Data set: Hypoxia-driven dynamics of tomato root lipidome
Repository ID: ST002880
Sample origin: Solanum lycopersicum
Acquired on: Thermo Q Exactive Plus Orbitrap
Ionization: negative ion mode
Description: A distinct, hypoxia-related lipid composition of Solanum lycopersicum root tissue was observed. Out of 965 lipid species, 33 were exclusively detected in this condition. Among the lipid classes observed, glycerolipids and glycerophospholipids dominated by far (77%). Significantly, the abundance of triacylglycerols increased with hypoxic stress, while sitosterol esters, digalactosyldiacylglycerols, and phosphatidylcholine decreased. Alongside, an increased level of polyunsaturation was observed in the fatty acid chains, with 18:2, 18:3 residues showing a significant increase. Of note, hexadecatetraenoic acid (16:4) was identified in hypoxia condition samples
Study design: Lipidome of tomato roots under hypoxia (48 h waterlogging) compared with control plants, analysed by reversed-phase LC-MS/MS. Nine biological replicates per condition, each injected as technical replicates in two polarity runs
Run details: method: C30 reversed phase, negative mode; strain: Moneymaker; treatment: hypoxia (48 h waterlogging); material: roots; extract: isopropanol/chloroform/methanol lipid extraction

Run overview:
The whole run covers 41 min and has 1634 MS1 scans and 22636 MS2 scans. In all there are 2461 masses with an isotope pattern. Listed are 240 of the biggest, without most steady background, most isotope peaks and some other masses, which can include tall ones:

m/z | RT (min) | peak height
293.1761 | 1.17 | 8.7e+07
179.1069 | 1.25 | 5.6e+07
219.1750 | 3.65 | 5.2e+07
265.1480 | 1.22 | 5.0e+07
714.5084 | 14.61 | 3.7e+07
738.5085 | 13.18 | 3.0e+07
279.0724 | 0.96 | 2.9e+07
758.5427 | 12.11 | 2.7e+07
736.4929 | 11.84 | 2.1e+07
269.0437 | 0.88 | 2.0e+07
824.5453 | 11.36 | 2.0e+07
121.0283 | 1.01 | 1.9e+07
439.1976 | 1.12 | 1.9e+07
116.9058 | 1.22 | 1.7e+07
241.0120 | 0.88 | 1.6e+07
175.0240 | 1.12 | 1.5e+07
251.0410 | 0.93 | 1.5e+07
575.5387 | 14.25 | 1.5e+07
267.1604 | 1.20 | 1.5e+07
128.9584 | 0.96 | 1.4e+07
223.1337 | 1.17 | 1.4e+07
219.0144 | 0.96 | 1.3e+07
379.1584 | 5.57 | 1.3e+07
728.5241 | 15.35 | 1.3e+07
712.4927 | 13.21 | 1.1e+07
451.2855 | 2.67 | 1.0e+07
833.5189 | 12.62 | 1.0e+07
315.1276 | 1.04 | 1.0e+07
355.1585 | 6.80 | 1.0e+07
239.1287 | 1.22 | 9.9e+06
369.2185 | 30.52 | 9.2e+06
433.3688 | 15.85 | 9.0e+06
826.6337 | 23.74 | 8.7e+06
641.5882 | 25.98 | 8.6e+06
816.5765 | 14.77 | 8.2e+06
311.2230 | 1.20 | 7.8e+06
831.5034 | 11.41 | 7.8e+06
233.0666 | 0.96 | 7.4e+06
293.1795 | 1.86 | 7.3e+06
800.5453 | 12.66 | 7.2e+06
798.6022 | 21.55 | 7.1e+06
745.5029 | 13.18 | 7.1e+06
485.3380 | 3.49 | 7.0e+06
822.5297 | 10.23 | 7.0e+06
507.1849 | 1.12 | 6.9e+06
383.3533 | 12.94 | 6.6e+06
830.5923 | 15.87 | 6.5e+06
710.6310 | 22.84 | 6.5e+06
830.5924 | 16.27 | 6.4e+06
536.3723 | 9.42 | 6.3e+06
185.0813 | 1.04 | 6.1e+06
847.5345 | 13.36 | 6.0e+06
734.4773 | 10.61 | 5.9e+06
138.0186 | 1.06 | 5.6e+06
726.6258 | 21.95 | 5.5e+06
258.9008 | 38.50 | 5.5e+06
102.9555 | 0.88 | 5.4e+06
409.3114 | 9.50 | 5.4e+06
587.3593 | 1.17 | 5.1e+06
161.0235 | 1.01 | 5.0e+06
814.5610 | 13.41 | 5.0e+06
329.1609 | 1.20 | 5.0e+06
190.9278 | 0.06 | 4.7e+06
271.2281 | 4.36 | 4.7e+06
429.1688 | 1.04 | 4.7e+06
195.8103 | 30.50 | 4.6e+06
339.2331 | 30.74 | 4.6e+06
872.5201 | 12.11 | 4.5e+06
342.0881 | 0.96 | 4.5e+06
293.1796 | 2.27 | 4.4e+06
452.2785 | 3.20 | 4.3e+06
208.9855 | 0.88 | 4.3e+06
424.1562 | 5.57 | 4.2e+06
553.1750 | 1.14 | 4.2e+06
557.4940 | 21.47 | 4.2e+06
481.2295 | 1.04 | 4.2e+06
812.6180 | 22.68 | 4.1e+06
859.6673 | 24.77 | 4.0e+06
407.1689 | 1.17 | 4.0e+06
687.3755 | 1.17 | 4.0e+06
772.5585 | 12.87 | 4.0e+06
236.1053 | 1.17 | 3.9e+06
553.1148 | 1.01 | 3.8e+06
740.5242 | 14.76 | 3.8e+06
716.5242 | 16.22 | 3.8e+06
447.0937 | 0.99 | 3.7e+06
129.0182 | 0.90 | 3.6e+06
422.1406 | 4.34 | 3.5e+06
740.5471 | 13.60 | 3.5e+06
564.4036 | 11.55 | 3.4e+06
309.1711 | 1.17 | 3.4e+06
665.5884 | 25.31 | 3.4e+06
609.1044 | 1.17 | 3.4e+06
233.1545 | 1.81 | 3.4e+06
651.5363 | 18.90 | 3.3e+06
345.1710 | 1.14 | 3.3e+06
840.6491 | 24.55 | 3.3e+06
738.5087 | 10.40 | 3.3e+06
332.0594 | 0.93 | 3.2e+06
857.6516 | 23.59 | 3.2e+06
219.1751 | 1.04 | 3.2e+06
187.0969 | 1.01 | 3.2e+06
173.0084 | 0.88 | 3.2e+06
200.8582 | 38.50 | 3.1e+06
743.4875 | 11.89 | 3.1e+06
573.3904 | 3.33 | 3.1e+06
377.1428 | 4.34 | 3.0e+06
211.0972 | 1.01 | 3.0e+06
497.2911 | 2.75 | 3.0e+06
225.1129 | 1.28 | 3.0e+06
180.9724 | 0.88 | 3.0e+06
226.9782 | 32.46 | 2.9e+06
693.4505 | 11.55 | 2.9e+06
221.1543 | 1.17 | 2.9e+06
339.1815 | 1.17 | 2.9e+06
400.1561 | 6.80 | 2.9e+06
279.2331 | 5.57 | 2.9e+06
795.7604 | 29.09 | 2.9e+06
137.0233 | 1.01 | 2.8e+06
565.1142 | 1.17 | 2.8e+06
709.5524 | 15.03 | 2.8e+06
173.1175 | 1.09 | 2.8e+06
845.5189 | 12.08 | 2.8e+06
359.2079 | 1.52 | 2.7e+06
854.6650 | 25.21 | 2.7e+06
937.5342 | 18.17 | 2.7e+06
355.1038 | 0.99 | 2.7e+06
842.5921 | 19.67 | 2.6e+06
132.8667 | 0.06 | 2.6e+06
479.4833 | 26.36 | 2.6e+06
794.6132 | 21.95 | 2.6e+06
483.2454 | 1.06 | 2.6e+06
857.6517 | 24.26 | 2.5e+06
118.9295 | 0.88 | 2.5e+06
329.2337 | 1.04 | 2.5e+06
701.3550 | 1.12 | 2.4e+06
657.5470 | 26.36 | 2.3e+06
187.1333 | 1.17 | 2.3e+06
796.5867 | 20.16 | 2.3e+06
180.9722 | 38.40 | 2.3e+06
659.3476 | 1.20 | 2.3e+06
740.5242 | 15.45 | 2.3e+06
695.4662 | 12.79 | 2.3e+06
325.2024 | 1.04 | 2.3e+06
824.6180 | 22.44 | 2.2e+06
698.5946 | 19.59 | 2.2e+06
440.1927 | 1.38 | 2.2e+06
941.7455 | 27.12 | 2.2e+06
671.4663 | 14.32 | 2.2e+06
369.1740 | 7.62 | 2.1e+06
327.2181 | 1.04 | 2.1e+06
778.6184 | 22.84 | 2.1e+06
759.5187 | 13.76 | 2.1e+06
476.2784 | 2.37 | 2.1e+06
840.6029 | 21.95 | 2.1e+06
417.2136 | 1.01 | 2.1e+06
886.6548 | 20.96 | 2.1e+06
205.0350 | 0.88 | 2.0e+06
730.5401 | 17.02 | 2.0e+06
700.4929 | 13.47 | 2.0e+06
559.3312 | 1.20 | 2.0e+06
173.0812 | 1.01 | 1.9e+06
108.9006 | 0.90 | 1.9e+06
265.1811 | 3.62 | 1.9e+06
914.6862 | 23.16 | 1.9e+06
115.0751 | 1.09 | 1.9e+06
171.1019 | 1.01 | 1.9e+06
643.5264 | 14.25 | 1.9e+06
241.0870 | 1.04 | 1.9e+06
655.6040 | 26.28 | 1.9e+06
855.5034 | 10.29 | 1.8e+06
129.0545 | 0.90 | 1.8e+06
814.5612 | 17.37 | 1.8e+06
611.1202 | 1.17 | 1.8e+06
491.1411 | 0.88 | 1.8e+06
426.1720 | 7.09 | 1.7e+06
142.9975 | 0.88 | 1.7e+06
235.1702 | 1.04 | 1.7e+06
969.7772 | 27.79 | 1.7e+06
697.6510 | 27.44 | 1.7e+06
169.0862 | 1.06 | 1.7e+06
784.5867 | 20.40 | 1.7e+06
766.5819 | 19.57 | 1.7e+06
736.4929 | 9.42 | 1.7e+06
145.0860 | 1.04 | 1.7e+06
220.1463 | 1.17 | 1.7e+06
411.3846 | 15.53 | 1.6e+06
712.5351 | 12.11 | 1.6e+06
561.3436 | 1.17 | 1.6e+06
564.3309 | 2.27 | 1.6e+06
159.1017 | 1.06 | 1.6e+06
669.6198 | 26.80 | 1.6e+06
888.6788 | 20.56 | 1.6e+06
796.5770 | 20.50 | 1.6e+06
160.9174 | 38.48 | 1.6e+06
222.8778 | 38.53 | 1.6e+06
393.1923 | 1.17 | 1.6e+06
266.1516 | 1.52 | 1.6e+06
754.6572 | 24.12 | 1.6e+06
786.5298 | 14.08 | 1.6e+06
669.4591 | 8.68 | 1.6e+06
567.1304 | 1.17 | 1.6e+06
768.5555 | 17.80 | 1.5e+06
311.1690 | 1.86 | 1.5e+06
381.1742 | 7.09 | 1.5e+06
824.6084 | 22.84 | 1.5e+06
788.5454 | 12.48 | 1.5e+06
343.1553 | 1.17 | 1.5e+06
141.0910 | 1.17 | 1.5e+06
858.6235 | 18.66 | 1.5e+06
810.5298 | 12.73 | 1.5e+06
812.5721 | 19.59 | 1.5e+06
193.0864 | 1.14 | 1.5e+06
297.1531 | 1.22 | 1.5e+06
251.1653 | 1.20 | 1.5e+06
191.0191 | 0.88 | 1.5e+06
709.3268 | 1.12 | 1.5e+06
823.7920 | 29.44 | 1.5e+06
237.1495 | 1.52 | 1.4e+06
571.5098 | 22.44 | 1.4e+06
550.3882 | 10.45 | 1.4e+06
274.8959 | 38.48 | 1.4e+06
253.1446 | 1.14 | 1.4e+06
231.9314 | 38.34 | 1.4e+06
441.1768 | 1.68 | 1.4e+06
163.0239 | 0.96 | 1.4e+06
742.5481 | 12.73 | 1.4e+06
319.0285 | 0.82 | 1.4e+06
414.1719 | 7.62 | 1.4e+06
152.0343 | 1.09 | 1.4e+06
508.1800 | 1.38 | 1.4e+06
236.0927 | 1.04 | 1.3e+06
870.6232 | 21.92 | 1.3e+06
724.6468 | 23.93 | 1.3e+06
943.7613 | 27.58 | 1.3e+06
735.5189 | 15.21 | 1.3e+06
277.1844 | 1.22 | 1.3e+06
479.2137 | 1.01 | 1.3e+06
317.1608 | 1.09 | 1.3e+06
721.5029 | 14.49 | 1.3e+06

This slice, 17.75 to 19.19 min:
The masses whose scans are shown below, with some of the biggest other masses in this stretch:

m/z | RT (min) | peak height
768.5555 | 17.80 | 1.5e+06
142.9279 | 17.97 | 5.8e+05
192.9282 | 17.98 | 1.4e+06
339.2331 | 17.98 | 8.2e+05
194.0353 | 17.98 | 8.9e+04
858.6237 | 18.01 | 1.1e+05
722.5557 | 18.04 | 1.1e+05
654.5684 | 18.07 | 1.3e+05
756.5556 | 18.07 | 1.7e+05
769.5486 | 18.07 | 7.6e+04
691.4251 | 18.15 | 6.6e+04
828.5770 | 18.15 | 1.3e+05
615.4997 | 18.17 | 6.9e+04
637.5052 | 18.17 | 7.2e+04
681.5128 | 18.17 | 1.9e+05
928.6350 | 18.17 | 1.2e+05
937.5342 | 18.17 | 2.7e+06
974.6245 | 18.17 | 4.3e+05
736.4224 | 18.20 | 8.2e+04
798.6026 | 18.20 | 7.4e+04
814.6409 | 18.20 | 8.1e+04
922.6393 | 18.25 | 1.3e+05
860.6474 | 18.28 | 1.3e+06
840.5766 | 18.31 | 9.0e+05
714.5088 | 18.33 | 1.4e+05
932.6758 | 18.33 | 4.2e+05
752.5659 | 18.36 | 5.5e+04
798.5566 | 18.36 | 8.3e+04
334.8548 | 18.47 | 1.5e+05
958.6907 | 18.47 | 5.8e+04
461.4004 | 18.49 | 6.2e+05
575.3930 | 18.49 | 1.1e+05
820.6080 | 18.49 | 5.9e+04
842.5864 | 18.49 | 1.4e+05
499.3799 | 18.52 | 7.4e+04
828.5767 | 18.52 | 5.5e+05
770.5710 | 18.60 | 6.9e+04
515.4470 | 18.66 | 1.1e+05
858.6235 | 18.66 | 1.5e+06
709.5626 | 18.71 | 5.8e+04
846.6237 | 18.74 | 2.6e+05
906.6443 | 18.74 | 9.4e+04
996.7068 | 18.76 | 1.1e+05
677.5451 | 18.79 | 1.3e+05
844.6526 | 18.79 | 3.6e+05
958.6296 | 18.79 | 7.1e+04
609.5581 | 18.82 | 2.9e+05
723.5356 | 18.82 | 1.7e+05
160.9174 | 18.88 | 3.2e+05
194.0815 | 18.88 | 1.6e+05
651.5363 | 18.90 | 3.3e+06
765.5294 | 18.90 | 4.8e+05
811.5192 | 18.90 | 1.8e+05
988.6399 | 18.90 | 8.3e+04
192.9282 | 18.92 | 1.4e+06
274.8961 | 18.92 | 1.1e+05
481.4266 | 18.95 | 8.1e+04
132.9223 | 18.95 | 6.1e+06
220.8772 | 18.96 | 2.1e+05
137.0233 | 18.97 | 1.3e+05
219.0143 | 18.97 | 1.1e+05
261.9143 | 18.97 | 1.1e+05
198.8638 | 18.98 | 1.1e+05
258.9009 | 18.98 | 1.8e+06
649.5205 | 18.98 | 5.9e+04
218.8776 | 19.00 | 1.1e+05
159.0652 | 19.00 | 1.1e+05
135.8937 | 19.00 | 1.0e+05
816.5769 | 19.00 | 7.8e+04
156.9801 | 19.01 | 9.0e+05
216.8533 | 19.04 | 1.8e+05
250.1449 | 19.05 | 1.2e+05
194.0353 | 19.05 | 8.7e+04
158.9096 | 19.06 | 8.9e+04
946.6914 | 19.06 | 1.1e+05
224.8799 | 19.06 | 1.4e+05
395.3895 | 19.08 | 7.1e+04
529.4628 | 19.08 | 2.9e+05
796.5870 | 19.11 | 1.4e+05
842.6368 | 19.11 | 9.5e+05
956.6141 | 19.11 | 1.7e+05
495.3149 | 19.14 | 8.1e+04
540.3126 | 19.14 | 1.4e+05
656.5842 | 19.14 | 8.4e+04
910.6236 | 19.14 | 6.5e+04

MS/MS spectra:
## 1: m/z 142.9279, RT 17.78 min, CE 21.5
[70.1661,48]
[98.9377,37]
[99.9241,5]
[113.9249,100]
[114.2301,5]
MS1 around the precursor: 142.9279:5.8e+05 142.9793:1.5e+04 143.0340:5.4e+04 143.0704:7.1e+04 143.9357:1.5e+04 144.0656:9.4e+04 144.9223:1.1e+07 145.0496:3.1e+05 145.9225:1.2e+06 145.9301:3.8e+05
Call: Likely inorganic or metal-containing ion. Confidence 0.80.

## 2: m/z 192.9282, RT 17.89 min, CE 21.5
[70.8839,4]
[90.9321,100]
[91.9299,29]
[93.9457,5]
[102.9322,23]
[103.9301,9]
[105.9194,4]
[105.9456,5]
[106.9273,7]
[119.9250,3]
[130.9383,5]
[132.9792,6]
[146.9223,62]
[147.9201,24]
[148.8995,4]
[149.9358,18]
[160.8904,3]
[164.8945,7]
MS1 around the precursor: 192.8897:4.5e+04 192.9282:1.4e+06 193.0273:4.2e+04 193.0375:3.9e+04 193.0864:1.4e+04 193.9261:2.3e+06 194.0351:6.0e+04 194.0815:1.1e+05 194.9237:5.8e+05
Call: Likely inorganic or metal-containing ion. Confidence 0.80.

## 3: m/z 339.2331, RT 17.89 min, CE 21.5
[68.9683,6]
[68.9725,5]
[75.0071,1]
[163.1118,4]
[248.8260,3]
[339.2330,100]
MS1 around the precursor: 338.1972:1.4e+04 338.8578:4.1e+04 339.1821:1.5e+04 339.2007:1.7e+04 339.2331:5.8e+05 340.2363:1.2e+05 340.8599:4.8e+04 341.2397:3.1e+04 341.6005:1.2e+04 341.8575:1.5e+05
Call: Composition C23H31O2-; not identified further. This scan alone may not settle the call.

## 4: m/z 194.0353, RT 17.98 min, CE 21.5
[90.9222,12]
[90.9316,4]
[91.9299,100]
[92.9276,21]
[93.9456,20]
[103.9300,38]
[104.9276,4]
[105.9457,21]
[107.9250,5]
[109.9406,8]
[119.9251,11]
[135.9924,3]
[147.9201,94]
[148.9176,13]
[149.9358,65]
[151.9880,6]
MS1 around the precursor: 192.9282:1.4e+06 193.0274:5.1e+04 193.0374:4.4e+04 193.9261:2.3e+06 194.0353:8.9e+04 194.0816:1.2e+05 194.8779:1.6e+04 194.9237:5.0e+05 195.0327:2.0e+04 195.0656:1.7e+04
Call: Likely inorganic or metal-containing ion. Confidence 0.80. The spectrum may be mixed.

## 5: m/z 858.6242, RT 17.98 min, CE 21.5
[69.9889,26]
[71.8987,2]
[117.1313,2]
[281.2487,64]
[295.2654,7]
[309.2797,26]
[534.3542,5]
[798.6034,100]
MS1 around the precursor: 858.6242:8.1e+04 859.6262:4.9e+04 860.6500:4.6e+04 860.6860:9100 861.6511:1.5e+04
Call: The fragments point to phosphatidylcholine: PC 18:1_20:1, C46H88NO8P, [M+HCOO]-. Chain lengths come from the fragments; sn-positions and double-bond positions are open.
Peak assignments:
281.2487: C18H33O2-
309.2797: C20H37O2-
798.6034: C45H85NO8P- (C2H4O2 lost)

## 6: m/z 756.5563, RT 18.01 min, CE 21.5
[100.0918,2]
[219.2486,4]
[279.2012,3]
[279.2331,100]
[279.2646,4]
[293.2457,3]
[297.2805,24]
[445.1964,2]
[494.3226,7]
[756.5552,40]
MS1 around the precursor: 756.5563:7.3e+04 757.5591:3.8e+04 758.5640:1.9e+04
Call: Composition C42H79NO8P-; not identified further. Confidence 1.00. Likely class: Glycerophospholipids.
Peak assignments:
279.2331: C18H31O2-
297.2805: C19H37O2-
756.5552: C42H79NO8P- (precursor)

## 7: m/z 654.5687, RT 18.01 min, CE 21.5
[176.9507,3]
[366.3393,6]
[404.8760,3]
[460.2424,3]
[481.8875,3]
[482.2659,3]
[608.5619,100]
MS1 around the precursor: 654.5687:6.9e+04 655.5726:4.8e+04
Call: Composition C39H76NO6-; not identified further. Confidence 0.98.
Peak assignments:
608.5619: C38H74NO4- (CH2O2 lost)

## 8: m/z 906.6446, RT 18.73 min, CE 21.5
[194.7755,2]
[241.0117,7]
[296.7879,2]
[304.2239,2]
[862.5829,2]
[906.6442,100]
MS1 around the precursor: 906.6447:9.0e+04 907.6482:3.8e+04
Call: Ion formula probably C48H93NO12P-. Confidence 0.81.
Peak assignments:
241.0117: C6H10O8P-
862.5829: C45H85NO12P- (C3H8 lost)
906.6442: C48H93NO12P- (precursor)

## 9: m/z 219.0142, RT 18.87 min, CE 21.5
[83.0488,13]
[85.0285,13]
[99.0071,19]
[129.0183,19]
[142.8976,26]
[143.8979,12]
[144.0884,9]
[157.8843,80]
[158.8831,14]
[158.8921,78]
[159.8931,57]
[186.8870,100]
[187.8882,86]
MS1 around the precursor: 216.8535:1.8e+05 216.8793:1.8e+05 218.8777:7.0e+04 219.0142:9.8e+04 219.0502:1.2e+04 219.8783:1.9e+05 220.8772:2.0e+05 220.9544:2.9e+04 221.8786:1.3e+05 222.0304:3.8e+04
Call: Likely inorganic or metal-containing ion. Confidence 0.80.

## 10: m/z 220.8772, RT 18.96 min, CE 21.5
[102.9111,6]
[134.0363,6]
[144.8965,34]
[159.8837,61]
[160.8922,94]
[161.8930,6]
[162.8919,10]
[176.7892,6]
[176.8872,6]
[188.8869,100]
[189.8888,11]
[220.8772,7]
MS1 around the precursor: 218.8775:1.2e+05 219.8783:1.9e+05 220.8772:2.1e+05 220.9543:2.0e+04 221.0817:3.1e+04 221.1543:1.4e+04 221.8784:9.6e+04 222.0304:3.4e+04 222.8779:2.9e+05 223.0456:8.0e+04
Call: Likely inorganic or metal-containing ion. Confidence 0.80.

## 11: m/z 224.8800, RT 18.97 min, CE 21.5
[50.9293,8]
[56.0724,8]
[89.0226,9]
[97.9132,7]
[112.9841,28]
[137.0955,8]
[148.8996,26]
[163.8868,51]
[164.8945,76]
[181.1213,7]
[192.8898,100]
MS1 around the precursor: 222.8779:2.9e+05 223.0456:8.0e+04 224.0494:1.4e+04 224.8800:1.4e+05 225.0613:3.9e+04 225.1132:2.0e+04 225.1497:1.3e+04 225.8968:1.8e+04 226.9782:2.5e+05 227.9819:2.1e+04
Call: Likely inorganic or metal-containing ion. Confidence 0.80.

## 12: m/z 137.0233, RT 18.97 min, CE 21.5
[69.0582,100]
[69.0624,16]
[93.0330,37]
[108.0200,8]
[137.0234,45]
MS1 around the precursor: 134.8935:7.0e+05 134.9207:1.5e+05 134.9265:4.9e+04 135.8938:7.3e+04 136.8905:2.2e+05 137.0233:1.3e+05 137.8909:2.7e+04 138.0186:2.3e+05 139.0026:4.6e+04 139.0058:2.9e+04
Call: Likely inorganic or metal-containing ion. This scan alone may not settle the call. Confidence 0.78. The spectrum may be mixed.

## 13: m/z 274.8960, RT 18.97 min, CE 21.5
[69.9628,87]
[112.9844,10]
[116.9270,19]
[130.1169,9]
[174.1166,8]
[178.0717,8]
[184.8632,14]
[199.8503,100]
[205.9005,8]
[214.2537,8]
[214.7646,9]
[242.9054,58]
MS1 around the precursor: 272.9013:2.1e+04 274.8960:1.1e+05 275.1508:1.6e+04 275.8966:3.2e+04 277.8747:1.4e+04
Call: Likely inorganic or metal-containing ion. Confidence 0.80.

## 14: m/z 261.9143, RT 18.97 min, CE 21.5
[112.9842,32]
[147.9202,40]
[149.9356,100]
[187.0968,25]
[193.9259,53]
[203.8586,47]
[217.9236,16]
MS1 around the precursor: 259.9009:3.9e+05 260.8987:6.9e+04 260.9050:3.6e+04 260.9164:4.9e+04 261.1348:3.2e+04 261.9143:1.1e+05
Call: Likely inorganic or metal-containing ion. Confidence 0.80.

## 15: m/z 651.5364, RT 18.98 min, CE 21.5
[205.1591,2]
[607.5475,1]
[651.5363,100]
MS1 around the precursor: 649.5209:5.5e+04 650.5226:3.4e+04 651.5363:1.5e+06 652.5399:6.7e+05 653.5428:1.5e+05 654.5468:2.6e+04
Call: C43H71O4-; most likely C43H72O4 as [M-H]-. No structure assigned. Confidence 0.82.
Peak assignments:
205.1591: C14H21O-
607.5475: C42H71O2- (CO2 lost)
651.5363: C43H71O4- (precursor)

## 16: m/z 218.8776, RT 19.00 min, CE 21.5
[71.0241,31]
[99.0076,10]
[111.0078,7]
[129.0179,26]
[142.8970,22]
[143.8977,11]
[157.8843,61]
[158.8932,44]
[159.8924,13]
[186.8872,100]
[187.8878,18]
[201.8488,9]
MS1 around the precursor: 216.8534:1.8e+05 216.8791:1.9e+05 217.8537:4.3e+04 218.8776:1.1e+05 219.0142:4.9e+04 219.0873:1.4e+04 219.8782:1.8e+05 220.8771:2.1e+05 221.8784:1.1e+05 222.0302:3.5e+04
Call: Likely inorganic or metal-containing ion. Confidence 0.80.

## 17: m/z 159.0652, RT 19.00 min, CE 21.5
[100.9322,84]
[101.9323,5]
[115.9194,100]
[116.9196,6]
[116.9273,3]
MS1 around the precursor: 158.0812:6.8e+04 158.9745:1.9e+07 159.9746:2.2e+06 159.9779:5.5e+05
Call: Likely inorganic or metal-containing ion. Confidence 0.80. The spectrum may be mixed.

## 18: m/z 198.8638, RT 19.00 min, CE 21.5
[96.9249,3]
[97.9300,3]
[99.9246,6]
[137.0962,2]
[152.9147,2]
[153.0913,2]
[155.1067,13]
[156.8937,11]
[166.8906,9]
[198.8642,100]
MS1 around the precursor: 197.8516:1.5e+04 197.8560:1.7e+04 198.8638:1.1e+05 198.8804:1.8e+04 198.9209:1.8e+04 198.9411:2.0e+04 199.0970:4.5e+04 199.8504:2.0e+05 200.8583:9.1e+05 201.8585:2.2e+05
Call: Likely inorganic or metal-containing ion. Confidence 0.80.

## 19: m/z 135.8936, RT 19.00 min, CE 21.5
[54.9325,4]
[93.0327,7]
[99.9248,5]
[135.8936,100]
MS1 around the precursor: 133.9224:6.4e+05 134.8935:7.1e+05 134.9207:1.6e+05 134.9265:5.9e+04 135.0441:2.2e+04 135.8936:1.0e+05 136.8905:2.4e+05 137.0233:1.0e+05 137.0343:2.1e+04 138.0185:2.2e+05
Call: Likely inorganic or metal-containing ion. This scan alone may not settle the call. Confidence 0.78.

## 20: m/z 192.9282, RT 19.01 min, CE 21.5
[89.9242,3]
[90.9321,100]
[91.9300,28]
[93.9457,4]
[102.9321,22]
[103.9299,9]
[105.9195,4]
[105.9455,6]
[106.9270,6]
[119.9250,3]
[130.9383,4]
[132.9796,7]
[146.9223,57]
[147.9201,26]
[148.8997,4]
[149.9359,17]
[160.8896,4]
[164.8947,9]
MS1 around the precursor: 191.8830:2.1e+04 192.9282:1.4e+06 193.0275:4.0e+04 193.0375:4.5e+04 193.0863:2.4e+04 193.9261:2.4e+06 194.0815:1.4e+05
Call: Likely inorganic or metal-containing ion. Confidence 0.80.

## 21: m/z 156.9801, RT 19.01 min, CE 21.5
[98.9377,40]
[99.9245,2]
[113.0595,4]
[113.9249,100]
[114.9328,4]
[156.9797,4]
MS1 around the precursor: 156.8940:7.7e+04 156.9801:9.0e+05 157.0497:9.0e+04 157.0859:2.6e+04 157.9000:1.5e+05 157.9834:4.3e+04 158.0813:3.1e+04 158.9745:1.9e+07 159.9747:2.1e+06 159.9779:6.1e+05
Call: Likely inorganic or metal-containing ion. Confidence 0.80.

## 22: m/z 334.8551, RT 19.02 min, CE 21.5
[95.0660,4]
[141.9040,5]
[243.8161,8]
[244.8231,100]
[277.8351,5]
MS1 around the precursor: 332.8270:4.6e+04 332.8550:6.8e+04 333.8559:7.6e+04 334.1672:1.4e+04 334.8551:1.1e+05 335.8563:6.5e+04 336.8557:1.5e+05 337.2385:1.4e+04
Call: Likely inorganic or metal-containing ion. Confidence 0.80.

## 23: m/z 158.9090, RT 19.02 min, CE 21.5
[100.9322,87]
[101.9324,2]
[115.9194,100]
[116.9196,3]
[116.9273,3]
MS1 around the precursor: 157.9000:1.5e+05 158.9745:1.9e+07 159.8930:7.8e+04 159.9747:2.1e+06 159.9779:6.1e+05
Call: Likely inorganic or metal-containing ion. Confidence 0.80. The spectrum may be mixed.

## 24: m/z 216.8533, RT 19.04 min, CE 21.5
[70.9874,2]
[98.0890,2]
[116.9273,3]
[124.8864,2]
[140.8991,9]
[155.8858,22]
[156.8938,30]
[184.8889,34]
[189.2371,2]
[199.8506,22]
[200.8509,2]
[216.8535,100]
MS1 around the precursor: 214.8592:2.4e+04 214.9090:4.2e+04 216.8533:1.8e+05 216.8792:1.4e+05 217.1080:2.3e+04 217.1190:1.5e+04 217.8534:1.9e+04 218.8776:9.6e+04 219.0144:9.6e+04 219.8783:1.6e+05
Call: Likely inorganic or metal-containing ion. Confidence 0.80. The spectrum may be mixed.

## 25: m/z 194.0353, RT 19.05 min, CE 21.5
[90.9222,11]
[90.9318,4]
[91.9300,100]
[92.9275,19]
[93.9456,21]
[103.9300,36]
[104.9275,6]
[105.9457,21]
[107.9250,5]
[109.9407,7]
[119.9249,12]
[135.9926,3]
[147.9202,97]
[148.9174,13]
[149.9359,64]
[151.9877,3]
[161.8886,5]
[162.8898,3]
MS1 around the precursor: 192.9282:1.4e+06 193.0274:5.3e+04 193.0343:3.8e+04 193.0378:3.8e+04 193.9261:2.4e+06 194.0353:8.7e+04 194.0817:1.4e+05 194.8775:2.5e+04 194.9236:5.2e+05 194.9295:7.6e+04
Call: Likely inorganic or metal-containing ion. Confidence 0.80. The spectrum may be mixed.

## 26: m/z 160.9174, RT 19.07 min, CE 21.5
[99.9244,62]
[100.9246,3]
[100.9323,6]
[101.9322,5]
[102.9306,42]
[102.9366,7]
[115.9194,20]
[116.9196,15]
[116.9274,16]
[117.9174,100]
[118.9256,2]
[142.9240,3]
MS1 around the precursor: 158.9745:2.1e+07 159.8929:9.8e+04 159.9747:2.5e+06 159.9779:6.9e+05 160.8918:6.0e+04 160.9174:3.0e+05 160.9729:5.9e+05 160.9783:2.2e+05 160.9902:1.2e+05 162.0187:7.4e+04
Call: Likely inorganic or metal-containing ion. Confidence 0.80. The spectrum may be mixed.

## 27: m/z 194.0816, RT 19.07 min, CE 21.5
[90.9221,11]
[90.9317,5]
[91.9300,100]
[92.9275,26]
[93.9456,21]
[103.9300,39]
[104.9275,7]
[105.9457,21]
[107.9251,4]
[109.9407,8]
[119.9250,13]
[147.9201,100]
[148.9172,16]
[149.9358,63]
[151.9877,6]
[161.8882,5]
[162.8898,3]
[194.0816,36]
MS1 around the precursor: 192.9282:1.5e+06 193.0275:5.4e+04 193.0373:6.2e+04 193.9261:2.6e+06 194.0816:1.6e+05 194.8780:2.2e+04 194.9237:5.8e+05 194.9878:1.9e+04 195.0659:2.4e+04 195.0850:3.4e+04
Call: Likely inorganic or metal-containing ion. Confidence 0.80. The spectrum may be mixed.

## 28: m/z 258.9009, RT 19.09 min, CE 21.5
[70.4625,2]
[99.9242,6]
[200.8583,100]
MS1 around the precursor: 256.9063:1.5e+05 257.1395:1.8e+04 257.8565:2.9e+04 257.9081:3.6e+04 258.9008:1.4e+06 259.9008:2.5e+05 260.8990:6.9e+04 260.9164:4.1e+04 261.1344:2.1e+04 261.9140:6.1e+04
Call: Likely inorganic or metal-containing ion. This scan alone may not settle the call. Confidence 0.78.

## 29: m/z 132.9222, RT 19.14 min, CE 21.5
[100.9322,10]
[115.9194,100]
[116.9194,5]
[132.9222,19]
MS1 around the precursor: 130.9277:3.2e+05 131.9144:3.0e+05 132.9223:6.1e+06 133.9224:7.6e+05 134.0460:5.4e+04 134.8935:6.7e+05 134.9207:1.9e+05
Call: Likely inorganic or metal-containing ion. This scan alone may not settle the call. Confidence 0.78.

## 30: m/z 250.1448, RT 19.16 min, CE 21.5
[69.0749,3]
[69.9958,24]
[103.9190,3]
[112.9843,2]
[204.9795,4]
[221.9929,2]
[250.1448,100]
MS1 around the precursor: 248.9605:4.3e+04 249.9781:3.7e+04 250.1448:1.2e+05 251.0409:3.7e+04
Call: Likely inorganic or metal-containing ion. This scan alone may not settle the call. Confidence 0.78.

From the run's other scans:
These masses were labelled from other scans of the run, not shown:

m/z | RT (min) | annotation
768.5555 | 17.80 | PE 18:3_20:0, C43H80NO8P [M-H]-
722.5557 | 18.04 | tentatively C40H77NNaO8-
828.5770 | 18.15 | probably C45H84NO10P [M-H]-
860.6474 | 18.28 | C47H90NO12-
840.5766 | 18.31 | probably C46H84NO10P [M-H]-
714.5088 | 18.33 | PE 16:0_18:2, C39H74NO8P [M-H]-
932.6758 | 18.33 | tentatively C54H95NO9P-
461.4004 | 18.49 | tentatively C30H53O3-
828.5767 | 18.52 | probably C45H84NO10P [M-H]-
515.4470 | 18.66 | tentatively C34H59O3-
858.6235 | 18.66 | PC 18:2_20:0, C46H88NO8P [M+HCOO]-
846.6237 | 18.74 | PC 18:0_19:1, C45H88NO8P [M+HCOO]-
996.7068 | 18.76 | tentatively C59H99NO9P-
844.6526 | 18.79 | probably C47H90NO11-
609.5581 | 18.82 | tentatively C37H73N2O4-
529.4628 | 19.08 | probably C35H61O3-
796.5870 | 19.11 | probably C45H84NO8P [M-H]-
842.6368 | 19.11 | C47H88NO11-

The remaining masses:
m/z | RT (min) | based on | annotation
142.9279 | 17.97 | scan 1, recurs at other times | probably an inorganic or metal-containing ion (perhaps background, or a peak's tail)
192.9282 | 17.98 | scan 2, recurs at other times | probably an inorganic or metal-containing ion (perhaps background, or a peak's tail)
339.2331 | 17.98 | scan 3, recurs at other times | probably C23H31O2- (perhaps background, or a peak's tail)
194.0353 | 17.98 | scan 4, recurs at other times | probably an inorganic or metal-containing ion (perhaps background, or a peak's tail)
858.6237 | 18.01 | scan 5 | PC 18:1_20:1, C46H88NO8P [M+HCOO]-
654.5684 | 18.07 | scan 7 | C39H76NO6-
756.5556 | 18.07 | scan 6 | C42H79NO8P-
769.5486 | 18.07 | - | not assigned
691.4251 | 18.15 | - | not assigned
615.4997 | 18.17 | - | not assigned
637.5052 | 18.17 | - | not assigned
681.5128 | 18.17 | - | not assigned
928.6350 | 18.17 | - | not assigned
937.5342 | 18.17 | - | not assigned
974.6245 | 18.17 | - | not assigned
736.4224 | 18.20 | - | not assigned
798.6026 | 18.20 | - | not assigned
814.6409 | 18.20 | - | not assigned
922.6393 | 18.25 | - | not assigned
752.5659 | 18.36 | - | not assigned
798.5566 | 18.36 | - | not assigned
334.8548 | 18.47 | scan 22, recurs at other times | probably an inorganic or metal-containing ion (perhaps background, or a peak's tail)
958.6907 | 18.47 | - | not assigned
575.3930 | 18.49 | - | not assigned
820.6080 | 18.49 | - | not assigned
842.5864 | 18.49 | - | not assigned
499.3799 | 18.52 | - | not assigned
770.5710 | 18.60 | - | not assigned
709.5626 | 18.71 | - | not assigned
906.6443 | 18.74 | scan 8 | tentatively C48H93NO12P-
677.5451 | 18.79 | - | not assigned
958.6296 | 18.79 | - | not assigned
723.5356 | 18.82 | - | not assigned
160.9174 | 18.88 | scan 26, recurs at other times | probably an inorganic or metal-containing ion (perhaps background, or a peak's tail)
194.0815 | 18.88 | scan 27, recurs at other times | probably an inorganic or metal-containing ion (perhaps background, or a peak's tail)
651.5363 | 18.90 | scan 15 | probably C43H72O4 [M-H]-
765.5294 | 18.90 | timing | probably [M+CF3COO]- of the molecule that gives 651.5363 (C43H72O4)
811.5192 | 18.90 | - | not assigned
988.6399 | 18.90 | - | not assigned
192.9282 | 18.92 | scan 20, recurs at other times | probably an inorganic or metal-containing ion (perhaps background, or a peak's tail)
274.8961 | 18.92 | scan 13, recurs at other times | probably an inorganic or metal-containing ion (perhaps background, or a peak's tail)
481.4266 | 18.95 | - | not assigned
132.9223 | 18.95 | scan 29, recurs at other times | probably an inorganic or metal-containing ion (perhaps background, or a peak's tail)
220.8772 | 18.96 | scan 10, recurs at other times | probably an inorganic or metal-containing ion (perhaps background, or a peak's tail)
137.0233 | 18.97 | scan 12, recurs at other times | probably an inorganic or metal-containing ion (perhaps background, or a peak's tail)
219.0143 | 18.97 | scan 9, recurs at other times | probably an inorganic or metal-containing ion (perhaps background, or a peak's tail)
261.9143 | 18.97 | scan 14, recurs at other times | probably an inorganic or metal-containing ion (perhaps background, or a peak's tail)
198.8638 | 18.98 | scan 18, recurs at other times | probably an inorganic or metal-containing ion (perhaps background, or a peak's tail)
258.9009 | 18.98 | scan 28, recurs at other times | probably an inorganic or metal-containing ion (perhaps background, or a peak's tail)
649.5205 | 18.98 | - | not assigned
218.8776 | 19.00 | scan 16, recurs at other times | probably an inorganic or metal-containing ion (perhaps background, or a peak's tail)
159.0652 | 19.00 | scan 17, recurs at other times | probably an inorganic or metal-containing ion (perhaps background, or a peak's tail)
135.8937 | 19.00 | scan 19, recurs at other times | probably an inorganic or metal-containing ion (perhaps background, or a peak's tail)
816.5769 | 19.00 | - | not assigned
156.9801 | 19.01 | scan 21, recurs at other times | probably an inorganic or metal-containing ion (perhaps background, or a peak's tail)
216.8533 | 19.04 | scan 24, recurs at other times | probably an inorganic or metal-containing ion (perhaps background, or a peak's tail)
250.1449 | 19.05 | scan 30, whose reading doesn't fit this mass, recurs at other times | not assigned (perhaps background, or a peak's tail)
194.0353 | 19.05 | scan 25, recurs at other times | probably an inorganic or metal-containing ion (perhaps background, or a peak's tail)
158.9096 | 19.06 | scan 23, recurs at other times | probably an inorganic or metal-containing ion (perhaps background, or a peak's tail)
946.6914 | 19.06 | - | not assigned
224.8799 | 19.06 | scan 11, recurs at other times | probably an inorganic or metal-containing ion (perhaps background, or a peak's tail)
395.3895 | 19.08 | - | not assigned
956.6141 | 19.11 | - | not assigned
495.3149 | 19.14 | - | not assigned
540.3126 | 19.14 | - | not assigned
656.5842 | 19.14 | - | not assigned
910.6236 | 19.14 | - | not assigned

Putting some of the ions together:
- At 18.90 min, 2 masses probably come from one molecule, C43H72O4: 651.5363 [M-H]- and 765.5294 [M+CF3COO]-.